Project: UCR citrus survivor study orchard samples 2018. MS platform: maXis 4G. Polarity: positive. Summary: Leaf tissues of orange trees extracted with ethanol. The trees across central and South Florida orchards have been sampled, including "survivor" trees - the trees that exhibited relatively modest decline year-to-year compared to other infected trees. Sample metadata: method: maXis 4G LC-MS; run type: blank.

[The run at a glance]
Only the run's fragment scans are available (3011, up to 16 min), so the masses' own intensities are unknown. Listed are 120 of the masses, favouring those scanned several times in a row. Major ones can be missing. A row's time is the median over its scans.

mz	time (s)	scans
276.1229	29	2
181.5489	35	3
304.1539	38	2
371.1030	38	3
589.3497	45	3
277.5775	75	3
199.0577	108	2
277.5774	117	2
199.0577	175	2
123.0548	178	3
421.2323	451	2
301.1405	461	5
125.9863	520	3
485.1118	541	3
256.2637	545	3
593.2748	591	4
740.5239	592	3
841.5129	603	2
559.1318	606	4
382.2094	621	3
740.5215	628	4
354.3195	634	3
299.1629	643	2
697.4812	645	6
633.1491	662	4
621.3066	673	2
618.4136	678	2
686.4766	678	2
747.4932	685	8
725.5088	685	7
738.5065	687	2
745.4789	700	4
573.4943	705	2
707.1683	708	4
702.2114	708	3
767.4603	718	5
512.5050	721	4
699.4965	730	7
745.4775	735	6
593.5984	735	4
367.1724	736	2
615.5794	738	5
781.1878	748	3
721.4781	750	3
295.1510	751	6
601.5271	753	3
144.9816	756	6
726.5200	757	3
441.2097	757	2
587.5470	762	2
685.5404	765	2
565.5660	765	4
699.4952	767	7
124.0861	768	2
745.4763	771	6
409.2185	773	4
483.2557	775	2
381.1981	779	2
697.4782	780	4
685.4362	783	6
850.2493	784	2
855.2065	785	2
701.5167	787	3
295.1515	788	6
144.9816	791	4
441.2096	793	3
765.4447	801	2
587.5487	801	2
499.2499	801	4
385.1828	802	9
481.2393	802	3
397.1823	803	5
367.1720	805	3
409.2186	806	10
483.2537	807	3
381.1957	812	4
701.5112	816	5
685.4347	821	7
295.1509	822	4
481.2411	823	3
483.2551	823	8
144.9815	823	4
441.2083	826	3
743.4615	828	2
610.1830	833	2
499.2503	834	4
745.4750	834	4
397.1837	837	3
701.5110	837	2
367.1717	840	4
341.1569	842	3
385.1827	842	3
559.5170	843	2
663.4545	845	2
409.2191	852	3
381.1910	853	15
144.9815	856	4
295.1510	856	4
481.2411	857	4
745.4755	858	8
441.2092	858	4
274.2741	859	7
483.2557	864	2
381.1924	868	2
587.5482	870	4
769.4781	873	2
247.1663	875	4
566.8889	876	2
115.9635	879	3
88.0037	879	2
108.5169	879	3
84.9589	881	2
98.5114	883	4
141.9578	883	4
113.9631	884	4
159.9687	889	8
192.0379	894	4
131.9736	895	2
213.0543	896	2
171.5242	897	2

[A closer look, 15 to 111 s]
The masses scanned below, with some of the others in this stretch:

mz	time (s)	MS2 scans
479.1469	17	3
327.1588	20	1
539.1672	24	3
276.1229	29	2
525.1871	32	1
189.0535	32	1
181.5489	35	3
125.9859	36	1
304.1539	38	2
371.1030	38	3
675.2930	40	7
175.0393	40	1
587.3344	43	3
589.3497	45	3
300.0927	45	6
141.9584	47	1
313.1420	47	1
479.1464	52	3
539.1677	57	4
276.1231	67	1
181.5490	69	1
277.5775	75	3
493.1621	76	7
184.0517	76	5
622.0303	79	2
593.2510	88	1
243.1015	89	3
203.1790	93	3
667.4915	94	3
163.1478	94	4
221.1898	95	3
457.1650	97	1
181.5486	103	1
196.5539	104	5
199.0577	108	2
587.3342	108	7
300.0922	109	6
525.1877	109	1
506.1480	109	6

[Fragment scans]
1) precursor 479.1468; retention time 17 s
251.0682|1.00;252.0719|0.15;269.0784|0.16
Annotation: Ion formula C28H24NaO6+; adduct and structure open. Estimated probability 0.99. Class: Coumarins and derivatives.
Peaks:
- m/z 251.0682 C14H12NaO3+
- m/z 269.0784 C14H14NaO4+

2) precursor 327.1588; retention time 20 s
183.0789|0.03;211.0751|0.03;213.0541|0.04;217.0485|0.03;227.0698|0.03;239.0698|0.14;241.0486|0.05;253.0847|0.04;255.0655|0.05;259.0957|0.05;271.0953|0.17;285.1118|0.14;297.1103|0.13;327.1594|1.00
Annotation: Likely formula C20H22O4 ([M+H]+, ion C20H23O4+). Estimated probability 0.98.
Candidates for C20H22O4 [M+H]+, with the chance of each:
- Dentatin, C=CC(C)(C)c1c2c(c(OC)c3ccc(=O)oc13)C=CC(C)(C)O2 0.29
- C=CC(C)(C)c1c(OC)c2c(c3ccc(=O)oc13)OC(C)(C)C=C2 0.17
- something else 0.54
Peaks:
- m/z 211.0751 C14H11O2+
- m/z 213.0541 C13H9O3+
- m/z 217.0485 C12H9O4+
- m/z 227.0698 C14H11O3+
- m/z 239.0698 C15H11O3+ (C5H12O lost)
- m/z 241.0486 C14H9O4+ (C6H14 lost)
- m/z 253.0847 C16H13O3+ (C4H10O lost)
- m/z 255.0655 C15H11O4+ (C5H12 lost)
- m/z 259.0957 C15H15O4+ (C5H8 lost)
- m/z 271.0953 C16H15O4+ (C4H8 lost)
- m/z 285.1118 C17H17O4+ (C3H6 lost)
- m/z 297.1103 C18H17O4+ (C2H6 lost)
- m/z 327.1594 C20H23O4+ (precursor)

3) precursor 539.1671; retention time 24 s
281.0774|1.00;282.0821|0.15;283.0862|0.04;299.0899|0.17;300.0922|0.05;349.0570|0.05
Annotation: Ion formula C30H28NaO8+; adduct and structure open. Estimated probability 0.99.
Peaks:
- m/z 281.0774 C15H14NaO4+

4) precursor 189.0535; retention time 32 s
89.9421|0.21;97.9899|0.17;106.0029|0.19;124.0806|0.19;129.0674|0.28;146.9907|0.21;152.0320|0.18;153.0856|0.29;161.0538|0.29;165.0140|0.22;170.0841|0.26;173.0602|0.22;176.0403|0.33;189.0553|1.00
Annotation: Tentative composition C11H9O3+. A better scan would help confirm this. Much of the strong signal is not assigned to this ion.

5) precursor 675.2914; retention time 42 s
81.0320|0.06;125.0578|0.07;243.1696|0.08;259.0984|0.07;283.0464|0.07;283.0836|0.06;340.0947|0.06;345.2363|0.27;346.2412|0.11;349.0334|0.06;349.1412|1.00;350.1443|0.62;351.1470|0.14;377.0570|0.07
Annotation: Tentative composition C40H44NaO8+.

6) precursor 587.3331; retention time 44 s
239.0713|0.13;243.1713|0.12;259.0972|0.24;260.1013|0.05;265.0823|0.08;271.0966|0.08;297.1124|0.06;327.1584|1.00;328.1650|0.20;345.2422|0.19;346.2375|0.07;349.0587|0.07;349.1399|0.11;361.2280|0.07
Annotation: Tentative composition C35H48NaO6+. Estimated probability 0.73.
Peaks:
- m/z 239.0713 C15H11O3+
- m/z 243.1713 C15H24NaO+
- m/z 259.0972 C15H15O4+
- m/z 265.0823 C15H14NaO3+
- m/z 271.0966 C16H15O4+
- m/z 297.1124 C18H17O4+
- m/z 327.1584 C20H23O4+
- m/z 345.2422 C22H33O3+
- m/z 349.1399 C20H22NaO4+

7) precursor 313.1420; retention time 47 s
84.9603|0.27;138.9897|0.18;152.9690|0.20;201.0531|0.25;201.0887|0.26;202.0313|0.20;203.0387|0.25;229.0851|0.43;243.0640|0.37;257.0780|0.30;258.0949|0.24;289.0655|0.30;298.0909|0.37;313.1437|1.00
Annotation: Tentative composition C19H21O4+. A better scan would help confirm this. Much of the strong signal is not assigned to this ion.

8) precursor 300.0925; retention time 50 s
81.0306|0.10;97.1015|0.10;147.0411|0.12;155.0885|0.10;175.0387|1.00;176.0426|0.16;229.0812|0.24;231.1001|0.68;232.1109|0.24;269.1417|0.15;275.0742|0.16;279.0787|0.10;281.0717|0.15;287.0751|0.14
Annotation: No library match. No formula scored well. Low-mass fragments fit 97.1015 C7H13+.

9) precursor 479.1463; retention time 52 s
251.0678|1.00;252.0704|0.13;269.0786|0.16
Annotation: Ion formula C28H24NaO6+; adduct and structure open. Estimated probability 0.99. Class: Coumarins and derivatives.
Peaks:
- m/z 251.0678 C14H12NaO3+
- m/z 269.0786 C14H14NaO4+

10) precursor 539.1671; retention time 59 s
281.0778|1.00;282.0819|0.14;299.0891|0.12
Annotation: Ion formula C30H28NaO8+; adduct and structure open. Estimated probability 0.99.
Peaks:
- m/z 281.0778 C15H14NaO4+
- m/z 299.0891 C15H16NaO5+

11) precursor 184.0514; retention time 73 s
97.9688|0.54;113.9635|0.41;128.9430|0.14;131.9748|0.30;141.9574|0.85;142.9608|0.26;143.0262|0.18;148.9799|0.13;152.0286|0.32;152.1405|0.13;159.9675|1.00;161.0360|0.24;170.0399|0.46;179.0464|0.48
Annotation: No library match. No formula scored well.

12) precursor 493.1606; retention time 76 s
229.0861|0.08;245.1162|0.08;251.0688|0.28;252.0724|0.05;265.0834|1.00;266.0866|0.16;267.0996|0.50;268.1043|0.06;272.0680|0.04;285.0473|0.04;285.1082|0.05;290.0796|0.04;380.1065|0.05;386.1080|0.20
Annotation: Likely formula C29H26O6 ([M+Na]+, ion C29H26NaO6+). Estimated probability 0.75.
Peaks:
- m/z 229.0861 C14H13O3+
- m/z 245.1162 C15H17O3+
- m/z 265.0834 C15H14NaO3+
- m/z 267.0996 C15H16NaO3+
- m/z 285.1082 C15H18NaO4+

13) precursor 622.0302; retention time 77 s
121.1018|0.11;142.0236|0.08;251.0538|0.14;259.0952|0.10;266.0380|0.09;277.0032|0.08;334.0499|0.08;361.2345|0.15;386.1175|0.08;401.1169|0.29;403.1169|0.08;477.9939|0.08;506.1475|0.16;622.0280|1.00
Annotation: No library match. No formula scored well. Low-mass fragments fit 121.1018 C9H13+.

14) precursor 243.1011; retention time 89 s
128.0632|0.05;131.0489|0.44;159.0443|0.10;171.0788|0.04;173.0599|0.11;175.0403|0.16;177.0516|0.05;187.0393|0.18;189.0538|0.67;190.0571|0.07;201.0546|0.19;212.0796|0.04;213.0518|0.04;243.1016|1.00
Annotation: Ion formula C15H15O3+; adduct and structure open. Estimated probability 1.00. Class: Coumarins and derivatives.
Peaks:
- m/z 131.0489 C9H7O+
- m/z 159.0443 C10H7O2+ (C5H8O lost)
- m/z 173.0599 C11H9O2+ (C4H6O lost)
- m/z 187.0393 C11H7O3+ (C4H8 lost)
- m/z 189.0538 C11H9O3+ (C4H6 lost)
- m/z 201.0546 C12H9O3+ (C3H6 lost)
- m/z 243.1016 C15H15O3+ (precursor)

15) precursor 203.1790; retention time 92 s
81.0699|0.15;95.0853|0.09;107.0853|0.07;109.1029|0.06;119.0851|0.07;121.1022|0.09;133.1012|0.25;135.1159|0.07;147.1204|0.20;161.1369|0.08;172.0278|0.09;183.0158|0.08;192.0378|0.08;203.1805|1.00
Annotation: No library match. No formula scored well. Mass differences fit C5H8 to 135.1159. Low-mass fragments fit 135.1159 C10H15+, 133.1012 C10H13+, 119.0851 C9H11+, 107.0853 C8H11+, 95.0853 C7H11+, 81.0699 C6H9+.

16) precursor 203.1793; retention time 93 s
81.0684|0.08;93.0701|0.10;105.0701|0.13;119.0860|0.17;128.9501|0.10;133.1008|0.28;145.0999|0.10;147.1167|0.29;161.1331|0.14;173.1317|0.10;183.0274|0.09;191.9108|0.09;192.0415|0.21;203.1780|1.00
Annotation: Ion formula C15H23+; adduct and structure open.

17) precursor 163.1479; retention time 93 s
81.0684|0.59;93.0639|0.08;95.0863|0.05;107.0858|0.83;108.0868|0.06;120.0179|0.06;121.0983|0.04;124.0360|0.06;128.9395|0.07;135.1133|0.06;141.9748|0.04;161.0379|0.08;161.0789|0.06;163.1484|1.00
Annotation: Ion formula C12H19+; adduct and structure open. A better scan would help confirm this. Estimated probability 0.98.
Peaks:
- m/z 95.0863 C7H11+ (C5H8 lost)
- m/z 107.0858 C8H11+ (C4H8 lost)
- m/z 163.1484 C12H19+ (precursor)

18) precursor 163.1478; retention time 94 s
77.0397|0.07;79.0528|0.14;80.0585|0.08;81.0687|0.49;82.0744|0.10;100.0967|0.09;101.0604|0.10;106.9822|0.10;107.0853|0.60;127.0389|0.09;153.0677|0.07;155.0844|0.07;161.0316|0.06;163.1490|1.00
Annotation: Ion formula C12H19+; adduct and structure open. A better scan would help confirm this.

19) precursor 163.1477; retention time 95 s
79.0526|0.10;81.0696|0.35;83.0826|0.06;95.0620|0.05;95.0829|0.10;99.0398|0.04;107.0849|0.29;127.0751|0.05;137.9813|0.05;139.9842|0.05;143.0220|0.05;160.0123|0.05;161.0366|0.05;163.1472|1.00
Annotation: Ion formula C12H19+; adduct and structure open. A better scan would help confirm this.

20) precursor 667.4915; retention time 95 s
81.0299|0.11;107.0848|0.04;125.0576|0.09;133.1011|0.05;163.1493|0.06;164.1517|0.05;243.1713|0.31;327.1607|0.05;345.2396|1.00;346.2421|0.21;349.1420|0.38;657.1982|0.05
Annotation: Tentative composition C40H68NaO6+. Estimated probability 0.57.
Peaks:
- m/z 107.0848 C8H11+
- m/z 125.0576 C5H10NaO2+
- m/z 133.1011 C10H13+
- m/z 243.1713 C15H24NaO+
- m/z 327.1607 C20H23O4+
- m/z 345.2396 C20H34NaO3+

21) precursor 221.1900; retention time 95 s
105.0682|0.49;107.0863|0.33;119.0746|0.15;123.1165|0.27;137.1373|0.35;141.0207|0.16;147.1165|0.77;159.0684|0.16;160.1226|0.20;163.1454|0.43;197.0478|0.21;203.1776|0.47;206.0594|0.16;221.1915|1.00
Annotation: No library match. No formula scored well. Low-mass fragments fit 147.1165 C11H15+, 123.1165 C9H15+, 107.0863 C8H11+.

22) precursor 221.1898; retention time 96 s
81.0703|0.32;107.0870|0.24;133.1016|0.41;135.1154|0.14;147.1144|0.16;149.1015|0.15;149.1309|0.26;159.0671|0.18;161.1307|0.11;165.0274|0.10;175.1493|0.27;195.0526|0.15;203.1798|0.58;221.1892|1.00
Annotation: Ion formula C15H25O+; adduct and structure open.

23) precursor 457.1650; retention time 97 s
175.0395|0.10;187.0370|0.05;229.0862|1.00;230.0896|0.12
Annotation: Tentative composition C28H25O6+. Another ion of the same compound would help confirm this. Estimated probability 0.78.
Peaks:
- m/z 175.0395 C10H7O3+
- m/z 229.0862 C14H13O3+

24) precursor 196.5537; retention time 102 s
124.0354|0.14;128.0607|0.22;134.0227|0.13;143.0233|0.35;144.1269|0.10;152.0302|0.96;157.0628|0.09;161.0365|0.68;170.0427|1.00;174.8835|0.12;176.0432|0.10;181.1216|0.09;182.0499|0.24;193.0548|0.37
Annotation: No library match. No formula scored well.

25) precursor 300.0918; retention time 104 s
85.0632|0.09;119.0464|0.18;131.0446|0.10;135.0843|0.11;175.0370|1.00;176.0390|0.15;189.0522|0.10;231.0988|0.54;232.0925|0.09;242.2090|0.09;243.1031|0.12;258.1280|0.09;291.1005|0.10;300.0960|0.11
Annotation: Tentative composition C15H16NaO5+. What was isolated is the M+1 isotope of that ion. Estimated probability 0.71.

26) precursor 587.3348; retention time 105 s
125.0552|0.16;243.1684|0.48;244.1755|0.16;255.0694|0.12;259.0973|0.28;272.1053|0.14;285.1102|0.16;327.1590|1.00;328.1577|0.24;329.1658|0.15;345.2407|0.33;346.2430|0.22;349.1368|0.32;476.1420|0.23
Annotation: Tentative composition C35H48NaO6+. A better scan would help confirm this. Much of the strong signal is not assigned to this ion.

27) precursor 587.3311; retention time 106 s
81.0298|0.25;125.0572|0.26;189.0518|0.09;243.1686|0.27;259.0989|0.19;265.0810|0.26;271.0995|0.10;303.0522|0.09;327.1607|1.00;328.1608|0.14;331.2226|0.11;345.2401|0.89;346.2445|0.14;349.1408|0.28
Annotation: Tentative composition C35H48NaO6+. A better scan would help confirm this.

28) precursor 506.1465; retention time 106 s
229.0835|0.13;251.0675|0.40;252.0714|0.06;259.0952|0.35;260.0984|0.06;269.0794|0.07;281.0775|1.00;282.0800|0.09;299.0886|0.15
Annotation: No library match. Tentative formulas, best first: C22H29NNaO9S+ 0.12.

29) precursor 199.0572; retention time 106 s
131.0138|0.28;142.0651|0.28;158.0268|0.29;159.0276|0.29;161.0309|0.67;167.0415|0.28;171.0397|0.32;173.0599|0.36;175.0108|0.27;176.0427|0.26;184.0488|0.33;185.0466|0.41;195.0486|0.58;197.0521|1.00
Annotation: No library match. No formula scored well. Low-mass fragments fit 171.0397 C6H7N2O4+.

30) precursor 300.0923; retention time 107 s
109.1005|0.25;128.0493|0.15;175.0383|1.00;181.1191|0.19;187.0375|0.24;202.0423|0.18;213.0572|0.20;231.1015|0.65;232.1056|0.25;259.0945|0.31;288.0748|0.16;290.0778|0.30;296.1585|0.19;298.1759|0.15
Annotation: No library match. No formula scored well.

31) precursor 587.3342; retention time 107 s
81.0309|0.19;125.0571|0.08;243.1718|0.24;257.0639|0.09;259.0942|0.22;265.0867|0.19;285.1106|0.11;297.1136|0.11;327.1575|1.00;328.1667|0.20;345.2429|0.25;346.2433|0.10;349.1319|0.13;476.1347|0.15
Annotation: Tentative composition C35H48NaO6+. Estimated probability 0.73.
Peaks:
- m/z 81.0309 C3H6NaO+
- m/z 125.0571 C5H10NaO2+
- m/z 243.1718 C15H24NaO+
- m/z 259.0942 C13H16NaO4+
- m/z 265.0867 C17H13O3+
- m/z 297.1136 C18H17O4+
- m/z 328.1667 C20H24O4+•
- m/z 345.2429 C22H33O3+

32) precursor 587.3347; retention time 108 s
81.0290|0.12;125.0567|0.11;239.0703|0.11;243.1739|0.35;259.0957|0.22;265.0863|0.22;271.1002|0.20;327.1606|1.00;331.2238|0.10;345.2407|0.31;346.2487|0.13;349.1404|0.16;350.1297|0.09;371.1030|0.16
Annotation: Tentative composition C35H48NaO6+. Estimated probability 0.73.
Peaks:
- m/z 125.0567 C5H10NaO2+
- m/z 239.0703 C15H11O3+
- m/z 243.1739 C17H23O+
- m/z 259.0957 C15H15O4+
- m/z 265.0863 C17H13O3+
- m/z 327.1606 C20H23O4+
- m/z 331.2238 C19H32NaO3+
- m/z 349.1404 C20H22NaO4+

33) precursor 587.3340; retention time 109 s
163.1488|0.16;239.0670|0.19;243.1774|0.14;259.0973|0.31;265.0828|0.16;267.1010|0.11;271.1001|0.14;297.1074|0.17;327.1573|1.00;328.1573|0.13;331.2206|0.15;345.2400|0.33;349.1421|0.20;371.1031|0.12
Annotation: Likely formula C35H48O6 ([M+Na]+, ion C35H48NaO6+). A better scan would help confirm this. Estimated probability 0.82.
Peaks:
- m/z 163.1488 C12H19+
- m/z 239.0670 C13H12NaO3+
- m/z 259.0973 C15H15O4+
- m/z 265.0828 C15H14NaO3+
- m/z 267.1010 C17H15O3+
- m/z 345.2400 C20H34NaO3+

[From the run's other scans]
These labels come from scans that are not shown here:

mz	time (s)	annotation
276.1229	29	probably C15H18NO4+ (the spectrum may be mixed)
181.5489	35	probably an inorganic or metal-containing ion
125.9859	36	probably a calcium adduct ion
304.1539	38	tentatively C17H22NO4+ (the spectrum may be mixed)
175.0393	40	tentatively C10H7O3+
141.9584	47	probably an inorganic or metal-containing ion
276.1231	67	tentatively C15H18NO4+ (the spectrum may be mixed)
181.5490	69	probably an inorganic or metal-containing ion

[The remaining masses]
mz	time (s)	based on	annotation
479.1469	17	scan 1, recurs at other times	C28H24NaO6+ (perhaps background, or a peak's tail)
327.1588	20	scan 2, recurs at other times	probably C20H22O4 [M+H]+ (perhaps background, or a peak's tail)
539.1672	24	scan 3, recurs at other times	C30H28NaO8+ (perhaps background, or a peak's tail)
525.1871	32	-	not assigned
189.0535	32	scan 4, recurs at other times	tentatively C11H9O3+ (the spectrum may be mixed) (perhaps background, or a peak's tail)
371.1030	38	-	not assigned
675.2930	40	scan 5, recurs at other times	tentatively C40H44NaO8+ (perhaps background, or a peak's tail)
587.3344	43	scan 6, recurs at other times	tentatively C35H48NaO6+ (perhaps background, or a peak's tail)
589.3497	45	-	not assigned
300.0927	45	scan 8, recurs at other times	not assigned (perhaps background, or a peak's tail)
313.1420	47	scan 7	tentatively C19H21O4+ (the spectrum may be mixed)
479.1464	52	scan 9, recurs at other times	C28H24NaO6+ (perhaps background, or a peak's tail)
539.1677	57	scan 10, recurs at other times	C30H28NaO8+ (perhaps background, or a peak's tail)
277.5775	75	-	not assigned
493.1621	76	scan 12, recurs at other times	probably C29H26O6 [M+Na]+ (perhaps background, or a peak's tail)
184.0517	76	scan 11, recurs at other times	not assigned (perhaps background, or a peak's tail)
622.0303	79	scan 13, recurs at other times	not assigned (perhaps background, or a peak's tail)
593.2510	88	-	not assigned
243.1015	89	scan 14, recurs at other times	C15H15O3+ (perhaps background, or a peak's tail)
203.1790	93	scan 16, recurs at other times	probably C15H23+ (perhaps background, or a peak's tail)
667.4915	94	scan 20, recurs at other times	tentatively C40H68NaO6+ (perhaps background, or a peak's tail)
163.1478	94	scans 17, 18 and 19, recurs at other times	probably C12H19+ (perhaps background, or a peak's tail)
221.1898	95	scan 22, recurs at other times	probably C15H25O+ (perhaps background, or a peak's tail)
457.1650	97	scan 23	tentatively C28H25O6+
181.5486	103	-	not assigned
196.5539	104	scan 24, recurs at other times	not assigned (perhaps background, or a peak's tail)
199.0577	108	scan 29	not assigned
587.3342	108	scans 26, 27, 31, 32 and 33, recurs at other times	probably C35H48O6 [M+Na]+ (perhaps background, or a peak's tail)
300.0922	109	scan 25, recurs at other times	perhaps an isotope peak of C15H16NaO5+ (perhaps background, or a peak's tail)
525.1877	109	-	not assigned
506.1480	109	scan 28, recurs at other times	not assigned (perhaps background, or a peak's tail)